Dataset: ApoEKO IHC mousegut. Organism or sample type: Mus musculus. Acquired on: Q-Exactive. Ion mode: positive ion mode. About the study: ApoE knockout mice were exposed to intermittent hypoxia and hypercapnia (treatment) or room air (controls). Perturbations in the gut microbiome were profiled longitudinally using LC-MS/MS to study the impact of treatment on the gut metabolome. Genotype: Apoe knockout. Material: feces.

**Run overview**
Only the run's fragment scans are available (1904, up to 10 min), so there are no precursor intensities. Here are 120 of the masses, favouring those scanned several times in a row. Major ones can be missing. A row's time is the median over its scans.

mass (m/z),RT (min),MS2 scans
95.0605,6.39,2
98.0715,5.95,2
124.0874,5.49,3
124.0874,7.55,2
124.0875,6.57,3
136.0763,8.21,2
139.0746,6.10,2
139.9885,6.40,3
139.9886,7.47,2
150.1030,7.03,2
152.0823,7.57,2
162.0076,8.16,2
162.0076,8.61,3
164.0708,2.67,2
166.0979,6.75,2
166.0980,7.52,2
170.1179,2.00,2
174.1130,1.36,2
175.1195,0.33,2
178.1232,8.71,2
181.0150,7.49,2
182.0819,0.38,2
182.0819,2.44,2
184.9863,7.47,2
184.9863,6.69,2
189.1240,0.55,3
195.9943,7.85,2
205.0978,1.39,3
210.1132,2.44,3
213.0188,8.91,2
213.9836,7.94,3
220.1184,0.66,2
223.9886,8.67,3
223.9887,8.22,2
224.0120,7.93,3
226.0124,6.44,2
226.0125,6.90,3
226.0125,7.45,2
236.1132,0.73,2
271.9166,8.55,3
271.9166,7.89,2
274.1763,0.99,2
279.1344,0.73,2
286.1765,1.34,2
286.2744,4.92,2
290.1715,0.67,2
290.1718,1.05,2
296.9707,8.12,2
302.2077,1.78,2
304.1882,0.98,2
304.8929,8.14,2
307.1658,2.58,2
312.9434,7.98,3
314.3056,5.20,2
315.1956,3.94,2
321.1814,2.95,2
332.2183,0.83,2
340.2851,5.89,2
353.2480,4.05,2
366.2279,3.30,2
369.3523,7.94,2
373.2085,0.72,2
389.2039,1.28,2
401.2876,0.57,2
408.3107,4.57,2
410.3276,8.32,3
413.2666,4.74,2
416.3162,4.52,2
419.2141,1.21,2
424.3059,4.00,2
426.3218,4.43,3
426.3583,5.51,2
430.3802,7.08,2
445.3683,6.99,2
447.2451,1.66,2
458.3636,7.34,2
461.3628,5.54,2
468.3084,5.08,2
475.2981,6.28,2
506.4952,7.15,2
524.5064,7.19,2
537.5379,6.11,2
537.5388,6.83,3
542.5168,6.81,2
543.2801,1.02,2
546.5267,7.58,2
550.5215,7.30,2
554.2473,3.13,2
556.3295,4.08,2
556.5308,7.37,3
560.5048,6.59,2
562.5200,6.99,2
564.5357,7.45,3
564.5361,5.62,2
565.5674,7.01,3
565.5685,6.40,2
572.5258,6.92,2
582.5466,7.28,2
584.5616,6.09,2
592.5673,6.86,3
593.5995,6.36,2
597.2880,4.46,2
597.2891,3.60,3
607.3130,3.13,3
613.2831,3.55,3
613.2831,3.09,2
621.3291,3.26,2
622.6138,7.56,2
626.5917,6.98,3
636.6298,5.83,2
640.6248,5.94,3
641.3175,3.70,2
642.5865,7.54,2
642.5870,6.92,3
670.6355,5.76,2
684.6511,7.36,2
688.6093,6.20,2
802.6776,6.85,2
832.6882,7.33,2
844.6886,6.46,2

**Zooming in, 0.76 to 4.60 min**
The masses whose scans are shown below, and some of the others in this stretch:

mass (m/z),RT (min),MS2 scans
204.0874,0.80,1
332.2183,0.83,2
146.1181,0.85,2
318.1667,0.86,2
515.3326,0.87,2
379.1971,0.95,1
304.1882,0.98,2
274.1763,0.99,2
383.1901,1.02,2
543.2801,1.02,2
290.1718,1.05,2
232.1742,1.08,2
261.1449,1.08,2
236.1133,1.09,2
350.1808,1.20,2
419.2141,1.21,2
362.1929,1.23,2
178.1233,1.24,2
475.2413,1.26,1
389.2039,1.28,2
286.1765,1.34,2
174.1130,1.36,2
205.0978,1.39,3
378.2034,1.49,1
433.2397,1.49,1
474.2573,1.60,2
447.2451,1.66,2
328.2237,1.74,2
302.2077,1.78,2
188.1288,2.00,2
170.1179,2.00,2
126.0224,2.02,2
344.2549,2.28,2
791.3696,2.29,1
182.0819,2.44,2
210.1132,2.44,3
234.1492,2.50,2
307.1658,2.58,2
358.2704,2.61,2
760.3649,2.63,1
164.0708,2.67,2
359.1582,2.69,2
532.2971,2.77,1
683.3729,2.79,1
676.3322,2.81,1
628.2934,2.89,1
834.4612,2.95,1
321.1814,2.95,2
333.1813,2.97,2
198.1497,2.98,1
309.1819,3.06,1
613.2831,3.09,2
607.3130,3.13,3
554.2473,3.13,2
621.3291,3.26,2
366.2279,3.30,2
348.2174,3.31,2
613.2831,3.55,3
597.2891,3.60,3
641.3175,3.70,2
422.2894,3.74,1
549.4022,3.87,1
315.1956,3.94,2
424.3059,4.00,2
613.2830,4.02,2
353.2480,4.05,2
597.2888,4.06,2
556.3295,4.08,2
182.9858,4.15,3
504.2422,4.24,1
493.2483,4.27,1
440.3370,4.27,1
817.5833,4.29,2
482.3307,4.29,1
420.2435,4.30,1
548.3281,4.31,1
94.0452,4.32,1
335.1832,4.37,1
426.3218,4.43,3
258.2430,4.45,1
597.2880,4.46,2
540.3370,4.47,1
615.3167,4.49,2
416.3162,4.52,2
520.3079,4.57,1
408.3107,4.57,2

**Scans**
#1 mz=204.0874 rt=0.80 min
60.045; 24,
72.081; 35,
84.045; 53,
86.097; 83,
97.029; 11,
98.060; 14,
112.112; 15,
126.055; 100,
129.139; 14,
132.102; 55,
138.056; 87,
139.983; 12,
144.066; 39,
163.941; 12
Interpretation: The ion is C8H14NO5+. (p = 1.00).
Peaks: 144.066 C6H10NO3+ (C2H4O2 lost); 138.056 C7H8NO2+; 132.102 C6H14NO2+ (C2O3 lost); 126.055 C6H8NO2+ (C2H6O3 lost); 98.060 C5H8NO+ (C3H6O4 lost); 97.029 C5H5O2+ (C3H9NO3 lost); 86.097 C5H12N+ (C3H2O5 lost); 84.045 C4H6NO+ (C4H8O4 lost); 72.081 C4H10N+ (C4H4O5 lost); 60.045 C2H6NO+ (C6H8O4 lost)

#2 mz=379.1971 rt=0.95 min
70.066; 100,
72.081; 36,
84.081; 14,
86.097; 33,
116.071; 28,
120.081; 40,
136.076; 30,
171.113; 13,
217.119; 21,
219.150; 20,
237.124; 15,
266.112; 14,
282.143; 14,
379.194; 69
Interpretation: Fragments with one fitting formula: 171.113 C8H15N2O2+, 136.076 C8H10NO+, 120.081 C8H10N+, 116.071 C5H10NO2+, 86.097 C5H12N+, 84.081 C5H10N+, 72.081 C4H10N+, 70.066 C4H8N+. Possible markers: 136.076 (tyrosine immonium), 120.081 (phenylalanine immonium), 86.097 (leucine or isoleucine immonium).

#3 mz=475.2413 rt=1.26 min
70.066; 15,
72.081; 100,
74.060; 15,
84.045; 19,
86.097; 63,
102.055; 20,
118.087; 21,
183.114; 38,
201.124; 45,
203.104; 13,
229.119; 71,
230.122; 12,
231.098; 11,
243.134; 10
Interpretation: Fragments with one fitting formula: 118.087 C5H12NO2+, 102.055 C4H8NO2+, 86.097 C5H12N+, 84.045 C4H6NO+, 74.060 C3H8NO+, 72.081 C4H10N+, 70.066 C4H8N+. Possible markers: 86.097 (leucine or isoleucine immonium), 84.045 (glutamate or glutamine fragment).

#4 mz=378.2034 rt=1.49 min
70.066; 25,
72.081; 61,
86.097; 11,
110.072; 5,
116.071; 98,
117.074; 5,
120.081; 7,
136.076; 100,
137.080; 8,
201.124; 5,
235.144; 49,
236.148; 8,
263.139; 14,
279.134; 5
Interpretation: Likely formula C19H27N3O5 ([M+H]+, ion C19H28N3O5+). (p = 0.98).
Chance of each structure for C19H27N3O5 [M+H]+: Val-Tyr-Pro, CC(C)C(N)C(=O)NC(Cc1ccc(O)cc1)C(=O)N1CCCC1C(=O)O: 0.27; Tyr-Val-Pro, CC(C)C(NC(=O)C(N)Cc1ccc(O)cc1)C(=O)N1CCCC1C(=O)O: 0.20; not listed: 0.53
Peaks: 279.134 C14H19N2O4+ (C5H9NO lost); 263.139 C14H19N2O3+ (C5H9NO2 lost); 235.144 C13H19N2O2+ (C6H9NO3 lost); 201.124 C9H17N2O3+ (C10H11NO2 lost); 136.076 C8H10NO+; 120.081 C8H10N+; 116.071 C5H10NO2+; 110.072 C5H8N3+; 86.097 C5H12N+; 72.081 C4H10N+; 70.066 C4H8N+

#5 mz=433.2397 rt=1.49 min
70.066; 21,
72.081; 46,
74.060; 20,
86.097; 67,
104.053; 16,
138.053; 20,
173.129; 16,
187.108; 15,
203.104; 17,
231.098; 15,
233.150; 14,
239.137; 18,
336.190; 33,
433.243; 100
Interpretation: Fragments with one fitting formula: 173.129 C8H17N2O2+, 86.097 C5H12N+, 74.060 C3H8NO+, 72.081 C4H10N+, 70.066 C4H8N+. Possible markers: 86.097 (leucine or isoleucine immonium), 70.066 (proline immonium).

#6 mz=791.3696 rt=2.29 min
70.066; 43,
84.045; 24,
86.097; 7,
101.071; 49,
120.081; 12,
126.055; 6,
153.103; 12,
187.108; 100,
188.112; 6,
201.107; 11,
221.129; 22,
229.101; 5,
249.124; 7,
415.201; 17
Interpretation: Fragments with one fitting formula: 153.103 C8H13N2O+, 126.055 C6H8NO2+, 120.081 C8H10N+, 101.071 C4H9N2O+, 86.097 C5H12N+, 84.045 C4H6NO+, 70.066 C4H8N+. Possible markers: 84.045 (glutamate or glutamine fragment), 70.066 (proline immonium).

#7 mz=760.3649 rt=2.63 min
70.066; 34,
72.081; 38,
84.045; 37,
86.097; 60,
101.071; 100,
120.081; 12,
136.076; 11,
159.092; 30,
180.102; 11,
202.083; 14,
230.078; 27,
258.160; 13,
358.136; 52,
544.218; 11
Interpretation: Likely formula C34H49N9O11 ([M+H]+, ion C34H50N9O11+). This scan alone may not settle the call. (p = 0.85).
Chance of each structure for C34H49N9O11 [M+H]+: CC(C)C(NC(=O)C(NC(=O)C(Cc1c[nH]c2ccccc12)NC(=O)C(CCC(N)=O)NC(=O)C(CC(=O)O)NC(=O)C(N)CC(N)=O)C(C)C)C(=O)O (in silico): 0.16; not listed: 0.84
Peaks: 258.160 C15H20N3O+; 230.078 C8H12N3O5+; 202.083 C7H12N3O4+; 180.102 C10H14NO2+; 159.092 C10H11N2+; 136.076 C8H10NO+; 120.081 C8H10N+; 101.071 C4H9N2O+; 86.097 C5H12N+; 84.045 C4H6NO+; 72.081 C4H10N+; 70.066 C4H8N+

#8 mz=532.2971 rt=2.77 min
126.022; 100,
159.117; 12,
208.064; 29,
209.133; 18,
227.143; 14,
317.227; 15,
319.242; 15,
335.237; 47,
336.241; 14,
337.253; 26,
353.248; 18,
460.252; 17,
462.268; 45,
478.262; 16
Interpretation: Likely formula C26H45NO8S ([M+H]+, ion C26H46NO8S+). (p = 0.88).
Chance of each structure for C26H45NO8S [M+H]+: CC(CCC(=O)NCCS(=O)(=O)O)C1CCC2(O)C3C(O)CC4CC(O)CC(O)C4(C)C3CCC12C: 0.06; CC(CCC(=O)NCCS(=O)(=O)O)C1CCC2C3C(O)C(O)C4CC(O)CCC4(C)C3CC(O)C12C (in silico): 0.05; CC(CCC(=O)NCCS(=O)(=O)O)C1CCC2C3C(O)CC4C(O)C(O)CCC4(C)C3CC(O)C12C: 0.03; not listed: 0.86
Peaks: 478.262 C26H40NO5S+ (3 H2O lost); 460.252 C26H38NO4S+; 353.248 C24H33O2+; 337.253 C24H33O+; 335.237 C24H31O+; 319.242 C24H31+; 317.227 C24H29+; 227.143 C16H19O+; 209.133 C16H17+; 208.064 C7H14NO4S+; 159.117 C12H15+; 126.022 C2H8NO3S+

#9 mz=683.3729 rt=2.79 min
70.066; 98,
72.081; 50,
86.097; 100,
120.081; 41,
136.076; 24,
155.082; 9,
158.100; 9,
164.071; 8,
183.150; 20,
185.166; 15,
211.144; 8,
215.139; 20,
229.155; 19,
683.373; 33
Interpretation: Likely formula C33H52N6O8 ([M+Na]+, ion C33H52N6NaO8+). Another ion of the same compound would help confirm this. (p = 0.86).
Peaks: 683.373 C33H52N6NaO8+ (precursor); 229.155 C11H21N2O3+; 215.139 C10H19N2O3+; 211.144 C11H19N2O2+; 185.166 C10H21N2O+; 183.150 C10H19N2O+; 164.071 C9H10NO2+; 155.082 C7H11N2O2+; 136.076 C8H10NO+; 120.081 C8H10N+; 86.097 C5H12N+; 72.081 C4H10N+; 70.066 C4H8N+

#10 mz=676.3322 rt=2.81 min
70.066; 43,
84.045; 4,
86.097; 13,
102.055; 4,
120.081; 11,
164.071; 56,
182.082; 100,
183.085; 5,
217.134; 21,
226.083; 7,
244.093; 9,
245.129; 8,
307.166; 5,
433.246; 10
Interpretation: Fragments with one fitting formula: 120.081 C8H10N+, 86.097 C5H12N+, 70.066 C4H8N+. Possible markers: 70.066 (proline immonium).

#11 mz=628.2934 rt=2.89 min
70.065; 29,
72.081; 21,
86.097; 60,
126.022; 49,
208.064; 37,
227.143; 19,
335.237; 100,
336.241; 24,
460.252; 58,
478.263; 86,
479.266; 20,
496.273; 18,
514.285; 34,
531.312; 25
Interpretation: Ion formula probably C26H50N3O10S2+. Another ion of the same compound would help confirm this. (p = 0.84).
Peaks: 531.312 C26H47N2O7S+ (H3NO3S lost); 460.252 C18H42N3O6S2+ (C8H8O4 lost); 227.143 C16H19O+; 208.064 C7H14NO4S+; 126.022 C2H8NO3S+; 86.097 C5H12N+; 72.081 C4H10N+; 70.065 C4H8N+

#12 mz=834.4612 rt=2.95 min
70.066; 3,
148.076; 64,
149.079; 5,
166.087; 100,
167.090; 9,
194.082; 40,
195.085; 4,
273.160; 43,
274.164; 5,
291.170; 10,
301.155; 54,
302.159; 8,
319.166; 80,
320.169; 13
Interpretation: Ion formula probably C40H64N7O12+. Another ion of the same compound would help confirm this. (p = 0.57).
Peaks: 319.166 C17H23N2O4+; 301.155 C17H21N2O3+; 291.170 C16H23N2O3+; 273.160 C16H21N2O2+; 194.082 C10H12NO3+; 166.087 C9H12NO2+; 148.076 C9H10NO+

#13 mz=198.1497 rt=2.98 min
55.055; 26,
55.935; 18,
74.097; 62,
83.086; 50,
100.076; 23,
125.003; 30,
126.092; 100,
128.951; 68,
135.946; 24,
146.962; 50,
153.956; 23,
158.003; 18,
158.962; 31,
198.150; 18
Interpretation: Ion formula probably C11H20NO2+. This spectrum alone may not be enough to confirm it. Much of the strong signal is not assigned to this ion.

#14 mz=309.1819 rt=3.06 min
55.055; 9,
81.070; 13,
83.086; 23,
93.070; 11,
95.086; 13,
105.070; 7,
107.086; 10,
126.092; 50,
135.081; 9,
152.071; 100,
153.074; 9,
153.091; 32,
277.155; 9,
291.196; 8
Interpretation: Fragments with one fitting formula: 152.071 C8H10NO2+, 135.081 C9H11O+, 126.092 C7H12NO+, 107.086 C8H11+, 105.070 C8H9+, 95.086 C7H11+, 93.070 C7H9+, 83.086 C6H11+, 81.070 C6H9+, 55.055 C4H7+. Tentative formulas, best first: C16H25N2O4+ 0.23.

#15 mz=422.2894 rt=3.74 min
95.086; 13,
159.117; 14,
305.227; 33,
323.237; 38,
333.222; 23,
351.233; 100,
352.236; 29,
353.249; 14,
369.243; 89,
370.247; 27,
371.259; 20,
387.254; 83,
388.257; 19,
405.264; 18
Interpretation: Tentatively 3a-7,12-diketo-cholanic-acid, CC(CCC(=O)O)C1CCC2C3C(=O)CC4CC(O)CCC4(C)C3CC(=O)C12C or a related isomer (C24H36O5, [M+NH4]+). (p = 0.65).
Chance of each structure for C24H36O5 [M+NH4]+: 3a-7,12-diketo-cholanic-acid, CC(CCC(=O)O)C1CCC2C3C(=O)CC4CC(O)CCC4(C)C3CC(=O)C12C: 0.34; 3alpha-Hydroxy-1,7-dioxo-5beta-cholan-24-oic Acid, CC(CCC(=O)O)C1CCC2C3C(=O)CC4CC(O)CC(=O)C4(C)C3CCC12C: 0.05; CC(CCC(=O)O)C1CCC2C3CC(=O)C4CC(=O)CCC4(C)C3CC(O)C12C: 0.03; not listed: 0.58
Peaks: 405.264 C24H37O5+ (NH3 lost); 387.254 C24H35O4+ (H2O + NH3 lost); 369.243 C24H33O3+ (2 H2O + NH3 lost); 351.233 C24H31O2+; 333.222 C24H29O+; 323.237 C23H31O+; 305.227 C23H29+; 159.117 C12H15+; 95.086 C7H11+

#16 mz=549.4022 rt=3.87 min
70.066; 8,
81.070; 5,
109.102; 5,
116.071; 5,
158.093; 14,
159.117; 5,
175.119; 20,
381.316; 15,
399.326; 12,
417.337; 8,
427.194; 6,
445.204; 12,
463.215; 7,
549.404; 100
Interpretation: Ion formula probably C30H53N4O5+. (p = 0.61).
Chance of each structure for C30H52N4O5 [M+H]+: Arg-DCA, CC(CCC(=O)NC(CCCNC(=N)N)C(=O)O)C1CCC2C3CCC4CC(O)CCC4(C)C3CC(O)C12C: 0.16; Arg-HDCA, CC(CCC(=O)NC(CCCNC(=N)N)C(=O)O)C1CCC2C3CC(O)C4CC(O)CCC4(C)C3CCC12C (in silico): 0.07; Arg-UDCA, CC(CCC(=O)NC(CCCNC(=N)N)C(=O)O)C1CCC2C3C(O)CC4CC(O)CCC4(C)C3CCC12C: 0.06; not listed: 0.71
Peaks: 549.404 C30H53N4O5+ (precursor); 417.337 C27H45O3+ (C3H8N4O2 lost); 399.326 C27H43O2+ (C3H10N4O3 lost); 381.316 C27H41O+ (C3H12N4O4 lost); 175.119 C6H15N4O2+; 159.117 C12H15+; 158.093 C6H12N3O2+; 116.071 C5H10NO2+; 109.102 C8H13+; 81.070 C6H9+; 70.066 C4H8N+

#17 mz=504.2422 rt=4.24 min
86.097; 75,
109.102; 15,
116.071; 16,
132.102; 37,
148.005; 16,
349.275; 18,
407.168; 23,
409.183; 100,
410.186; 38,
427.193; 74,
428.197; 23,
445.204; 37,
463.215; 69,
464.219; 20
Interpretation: Fragments with one fitting formula: 132.102 C6H14NO2+, 116.071 C5H10NO2+, 109.102 C8H13+, 86.097 C5H12N+. Possible markers: 86.097 (leucine or isoleucine immonium).

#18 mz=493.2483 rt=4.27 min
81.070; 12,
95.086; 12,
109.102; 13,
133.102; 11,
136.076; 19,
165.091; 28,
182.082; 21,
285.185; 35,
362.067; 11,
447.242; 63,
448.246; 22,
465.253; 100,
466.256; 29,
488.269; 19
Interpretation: Precursor loses CO to 465.253, CH2O2 to 447.242. Fragments with one fitting formula: 136.076 C8H10NO+, 133.102 C10H13+, 109.102 C8H13+, 95.086 C7H11+, 81.070 C6H9+. Possible markers: 136.076 (tyrosine immonium). Tentative formulas, best first: C24H37N4O5S+ 0.09.

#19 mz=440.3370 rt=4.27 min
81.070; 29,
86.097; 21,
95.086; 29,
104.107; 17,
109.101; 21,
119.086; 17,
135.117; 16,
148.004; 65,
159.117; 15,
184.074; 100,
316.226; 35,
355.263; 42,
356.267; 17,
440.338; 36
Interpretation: Fragments with one fitting formula: 159.117 C12H15+, 135.117 C10H15+, 119.086 C9H11+, 109.101 C8H13+, 104.107 C5H14NO+, 95.086 C7H11+, 86.097 C5H12N+, 81.070 C6H9+. Possible markers: 104.107 (choline).

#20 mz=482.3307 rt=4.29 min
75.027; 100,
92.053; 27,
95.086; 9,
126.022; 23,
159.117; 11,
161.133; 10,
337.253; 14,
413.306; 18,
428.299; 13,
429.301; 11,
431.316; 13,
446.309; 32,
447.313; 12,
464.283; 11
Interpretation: Tentatively CSCCNC(=O)CCC(C)C1CCC2C3C(O)C(O)C4CC(O)CCC4(C)C3CCC12C (C27H47NO4S, [M+H]+). (p = 0.53).
Chance of each structure for C27H47NO4S [M+H]+: CSCCNC(=O)CCC(C)C1CCC2C3C(O)C(O)C4CC(O)CCC4(C)C3CCC12C: 0.53; CSCCNC(=O)CCC(C)C1CCC2C3C(O)CC4CC(O)CCC4(C)C3CC(O)C12C: 0.17; not listed: 0.30
Peaks: 446.309 C27H44NO2S+ (2 H2O lost); 431.316 C27H43O4+; 428.299 C27H42NOS+ (3 H2O lost); 413.306 C27H41O3+; 337.253 C24H33O+; 161.133 C12H17+; 159.117 C12H15+; 126.022 C2H8NO3S+; 95.086 C7H11+; 92.053 C3H10NS+; 75.027 C3H7S+

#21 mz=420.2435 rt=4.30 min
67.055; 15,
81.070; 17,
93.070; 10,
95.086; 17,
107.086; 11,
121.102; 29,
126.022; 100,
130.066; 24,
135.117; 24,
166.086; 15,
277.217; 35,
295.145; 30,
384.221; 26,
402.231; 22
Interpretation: Likely formula C20H37NO6S ([M+H]+, ion C20H38NO6S+). (p = 0.82).
Peaks: 402.231 C20H36NO5S+ (H2O lost); 384.221 C20H34NO4S+ (2 H2O lost); 277.217 C18H29O2+; 166.086 C9H12NO2+; 135.117 C10H15+; 130.066 C9H8N+; 126.022 C2H8NO3S+; 121.102 C9H13+; 107.086 C8H11+; 95.086 C7H11+; 93.070 C7H9+; 81.070 C6H9+; 67.055 C5H7+

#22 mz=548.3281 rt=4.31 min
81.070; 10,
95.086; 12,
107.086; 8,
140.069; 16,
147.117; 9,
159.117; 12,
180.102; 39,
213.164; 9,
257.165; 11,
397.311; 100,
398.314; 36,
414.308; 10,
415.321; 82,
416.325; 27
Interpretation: The ion is C27H50NO8S+.

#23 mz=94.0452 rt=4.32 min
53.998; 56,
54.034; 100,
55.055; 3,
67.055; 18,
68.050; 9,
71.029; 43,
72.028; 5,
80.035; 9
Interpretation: Unassigned.

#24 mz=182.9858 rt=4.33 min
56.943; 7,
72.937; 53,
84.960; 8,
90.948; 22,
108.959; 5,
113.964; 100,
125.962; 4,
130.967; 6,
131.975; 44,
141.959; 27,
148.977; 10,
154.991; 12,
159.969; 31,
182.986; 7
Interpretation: Likely inorganic or metal-containing ion. (p = 0.80)

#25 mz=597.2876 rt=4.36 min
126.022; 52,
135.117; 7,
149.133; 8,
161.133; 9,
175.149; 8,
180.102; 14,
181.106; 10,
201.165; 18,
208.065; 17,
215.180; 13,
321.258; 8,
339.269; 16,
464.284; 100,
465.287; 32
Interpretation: The ion is C26H49N2O9S2+.

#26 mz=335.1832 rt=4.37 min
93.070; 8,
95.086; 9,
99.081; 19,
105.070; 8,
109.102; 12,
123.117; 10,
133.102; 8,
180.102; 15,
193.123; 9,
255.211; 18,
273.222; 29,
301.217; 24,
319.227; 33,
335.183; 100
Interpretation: Ion formula probably C17H28NaO5+. (p = 0.50).
Peaks: 335.183 C17H28NaO5+ (precursor); 193.123 C12H17O2+ (C5H11NaO3 lost); 133.102 C10H13+; 123.117 C9H15+; 109.102 C8H13+; 105.070 C8H9+; 99.081 C6H11O+; 95.086 C7H11+; 93.070 C7H9+

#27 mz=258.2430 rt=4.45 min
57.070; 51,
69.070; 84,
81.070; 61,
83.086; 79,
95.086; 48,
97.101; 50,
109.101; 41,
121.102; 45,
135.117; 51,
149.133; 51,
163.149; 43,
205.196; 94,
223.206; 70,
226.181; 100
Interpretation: The ion is C15H32NO2+. (p = 0.99).
Peaks: 223.206 C15H27O+ (H2O + NH3 lost); 205.196 C15H25+ (2 H2O + NH3 lost); 163.149 C12H19+; 135.117 C10H15+; 121.102 C9H13+; 109.101 C8H13+; 97.101 C7H13+ (C8H19NO2 lost); 95.086 C7H11+; 83.086 C6H11+ (C9H21NO2 lost); 81.070 C6H9+; 69.070 C5H9+ (C10H23NO2 lost); 57.070 C4H9+

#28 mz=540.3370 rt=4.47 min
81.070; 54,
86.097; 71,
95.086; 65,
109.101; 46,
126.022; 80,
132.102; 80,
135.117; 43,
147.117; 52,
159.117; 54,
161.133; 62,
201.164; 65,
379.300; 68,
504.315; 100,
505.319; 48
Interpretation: Ion formula probably C29H50NO6S+. (p = 0.78).
Peaks: 504.315 C29H46NO4S+ (2 H2O lost); 379.300 C27H39O+; 201.164 C15H21+; 161.133 C12H17+; 159.117 C12H15+; 147.117 C11H15+; 135.117 C10H15+; 132.102 C6H14NO2+; 126.022 C2H8NO3S+; 109.101 C8H13+; 95.086 C7H11+; 86.097 C5H12N+; 81.070 C6H9+

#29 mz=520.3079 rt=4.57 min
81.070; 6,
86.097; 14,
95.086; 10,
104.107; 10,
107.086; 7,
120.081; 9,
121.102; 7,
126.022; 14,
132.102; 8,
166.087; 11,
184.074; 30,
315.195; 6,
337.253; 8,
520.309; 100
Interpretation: Fragments with one fitting formula: 132.102 C6H14NO2+, 121.102 C9H13+, 120.081 C8H10N+, 107.086 C8H11+, 104.107 C5H14NO+, 95.086 C7H11+, 86.097 C5H12N+, 81.070 C6H9+. Possible markers: 120.081 (phenylalanine immonium), 104.107 (choline). Tentative formulas, best first: C29H46NO5S+ 0.29.

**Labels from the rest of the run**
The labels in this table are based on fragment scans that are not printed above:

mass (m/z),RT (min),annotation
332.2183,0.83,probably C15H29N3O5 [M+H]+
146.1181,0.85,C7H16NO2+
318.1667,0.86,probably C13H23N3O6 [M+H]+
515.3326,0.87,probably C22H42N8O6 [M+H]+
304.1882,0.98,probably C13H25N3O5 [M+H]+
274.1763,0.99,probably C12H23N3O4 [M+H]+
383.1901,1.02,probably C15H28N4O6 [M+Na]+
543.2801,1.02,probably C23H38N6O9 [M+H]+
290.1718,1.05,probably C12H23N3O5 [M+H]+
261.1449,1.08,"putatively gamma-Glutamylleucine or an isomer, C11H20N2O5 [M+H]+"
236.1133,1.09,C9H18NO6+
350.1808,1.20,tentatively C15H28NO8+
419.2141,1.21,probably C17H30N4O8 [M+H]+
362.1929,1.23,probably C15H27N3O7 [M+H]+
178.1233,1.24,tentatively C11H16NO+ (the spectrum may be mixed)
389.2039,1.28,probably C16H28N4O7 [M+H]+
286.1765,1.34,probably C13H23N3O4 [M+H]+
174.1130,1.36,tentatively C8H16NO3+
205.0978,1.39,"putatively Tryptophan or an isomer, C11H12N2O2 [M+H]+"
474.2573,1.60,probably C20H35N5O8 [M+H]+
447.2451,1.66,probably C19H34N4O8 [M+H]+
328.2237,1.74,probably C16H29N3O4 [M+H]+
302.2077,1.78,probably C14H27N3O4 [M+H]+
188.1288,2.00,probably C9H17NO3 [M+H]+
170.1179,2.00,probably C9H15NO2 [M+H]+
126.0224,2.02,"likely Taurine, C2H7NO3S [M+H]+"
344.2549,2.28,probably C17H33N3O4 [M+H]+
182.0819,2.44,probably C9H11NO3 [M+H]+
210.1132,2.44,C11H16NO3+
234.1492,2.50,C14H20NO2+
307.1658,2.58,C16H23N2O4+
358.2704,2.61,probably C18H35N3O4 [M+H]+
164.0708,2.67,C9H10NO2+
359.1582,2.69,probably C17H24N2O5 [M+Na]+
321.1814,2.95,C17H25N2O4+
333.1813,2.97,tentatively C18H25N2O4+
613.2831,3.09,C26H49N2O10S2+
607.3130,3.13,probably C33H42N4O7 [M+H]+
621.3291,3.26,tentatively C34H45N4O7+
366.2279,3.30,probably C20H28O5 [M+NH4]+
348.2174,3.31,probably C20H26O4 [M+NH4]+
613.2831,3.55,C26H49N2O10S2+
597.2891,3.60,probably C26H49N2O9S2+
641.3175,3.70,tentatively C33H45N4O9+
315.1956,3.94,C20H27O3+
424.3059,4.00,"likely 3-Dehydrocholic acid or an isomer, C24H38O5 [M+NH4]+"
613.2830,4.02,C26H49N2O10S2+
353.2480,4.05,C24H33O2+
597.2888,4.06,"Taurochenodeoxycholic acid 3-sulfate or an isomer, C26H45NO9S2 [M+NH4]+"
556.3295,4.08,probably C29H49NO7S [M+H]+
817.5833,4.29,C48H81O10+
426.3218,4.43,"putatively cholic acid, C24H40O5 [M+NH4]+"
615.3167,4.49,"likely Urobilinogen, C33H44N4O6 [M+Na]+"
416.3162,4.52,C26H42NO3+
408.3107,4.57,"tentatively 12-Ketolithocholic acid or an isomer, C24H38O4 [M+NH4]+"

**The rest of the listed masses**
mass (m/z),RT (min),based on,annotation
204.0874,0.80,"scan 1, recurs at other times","C8H14NO5+ (perhaps background, or a peak's tail)"
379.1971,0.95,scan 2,not assigned
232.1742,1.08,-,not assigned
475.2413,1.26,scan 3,not assigned
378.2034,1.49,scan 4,probably C19H27N3O5 [M+H]+
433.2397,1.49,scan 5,not assigned
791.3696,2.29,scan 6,not assigned
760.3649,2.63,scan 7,probably C34H49N9O11 [M+H]+
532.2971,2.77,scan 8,probably C26H45NO8S [M+H]+
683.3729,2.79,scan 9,probably C33H52N6O8 [M+Na]+
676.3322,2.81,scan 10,not assigned
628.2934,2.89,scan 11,tentatively C26H50N3O10S2+
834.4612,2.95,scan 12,tentatively C40H64N7O12+
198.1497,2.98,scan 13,tentatively C11H20NO2+ (the spectrum may be mixed)
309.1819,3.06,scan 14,not assigned
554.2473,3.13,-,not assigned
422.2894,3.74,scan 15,"tentatively 3a-7,12-diketo-cholanic-acid or an isomer, C24H36O5 [M+NH4]+"
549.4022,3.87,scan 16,tentatively C30H53N4O5+
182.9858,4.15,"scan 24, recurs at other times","probably an inorganic or metal-containing ion (perhaps background, or a peak's tail)"
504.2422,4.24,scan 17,not assigned
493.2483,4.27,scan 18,not assigned
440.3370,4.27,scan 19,not assigned
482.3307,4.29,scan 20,"tentatively CSCCNC(=O)CCC(C)C1CCC2C3C(O)C(O)C4CC(O)CCC4(C)C3CCC12C, C27H47NO4S [M+H]+"
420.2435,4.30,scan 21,probably C20H37NO6S [M+H]+
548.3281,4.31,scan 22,probably C27H50NO8S+
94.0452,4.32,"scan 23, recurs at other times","not assigned (perhaps background, or a peak's tail)"
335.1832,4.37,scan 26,tentatively C17H28NaO5+
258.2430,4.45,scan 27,C15H32NO2+
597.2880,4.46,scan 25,probably C26H49N2O9S2+
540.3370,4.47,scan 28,tentatively C29H50NO6S+
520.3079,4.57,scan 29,not assigned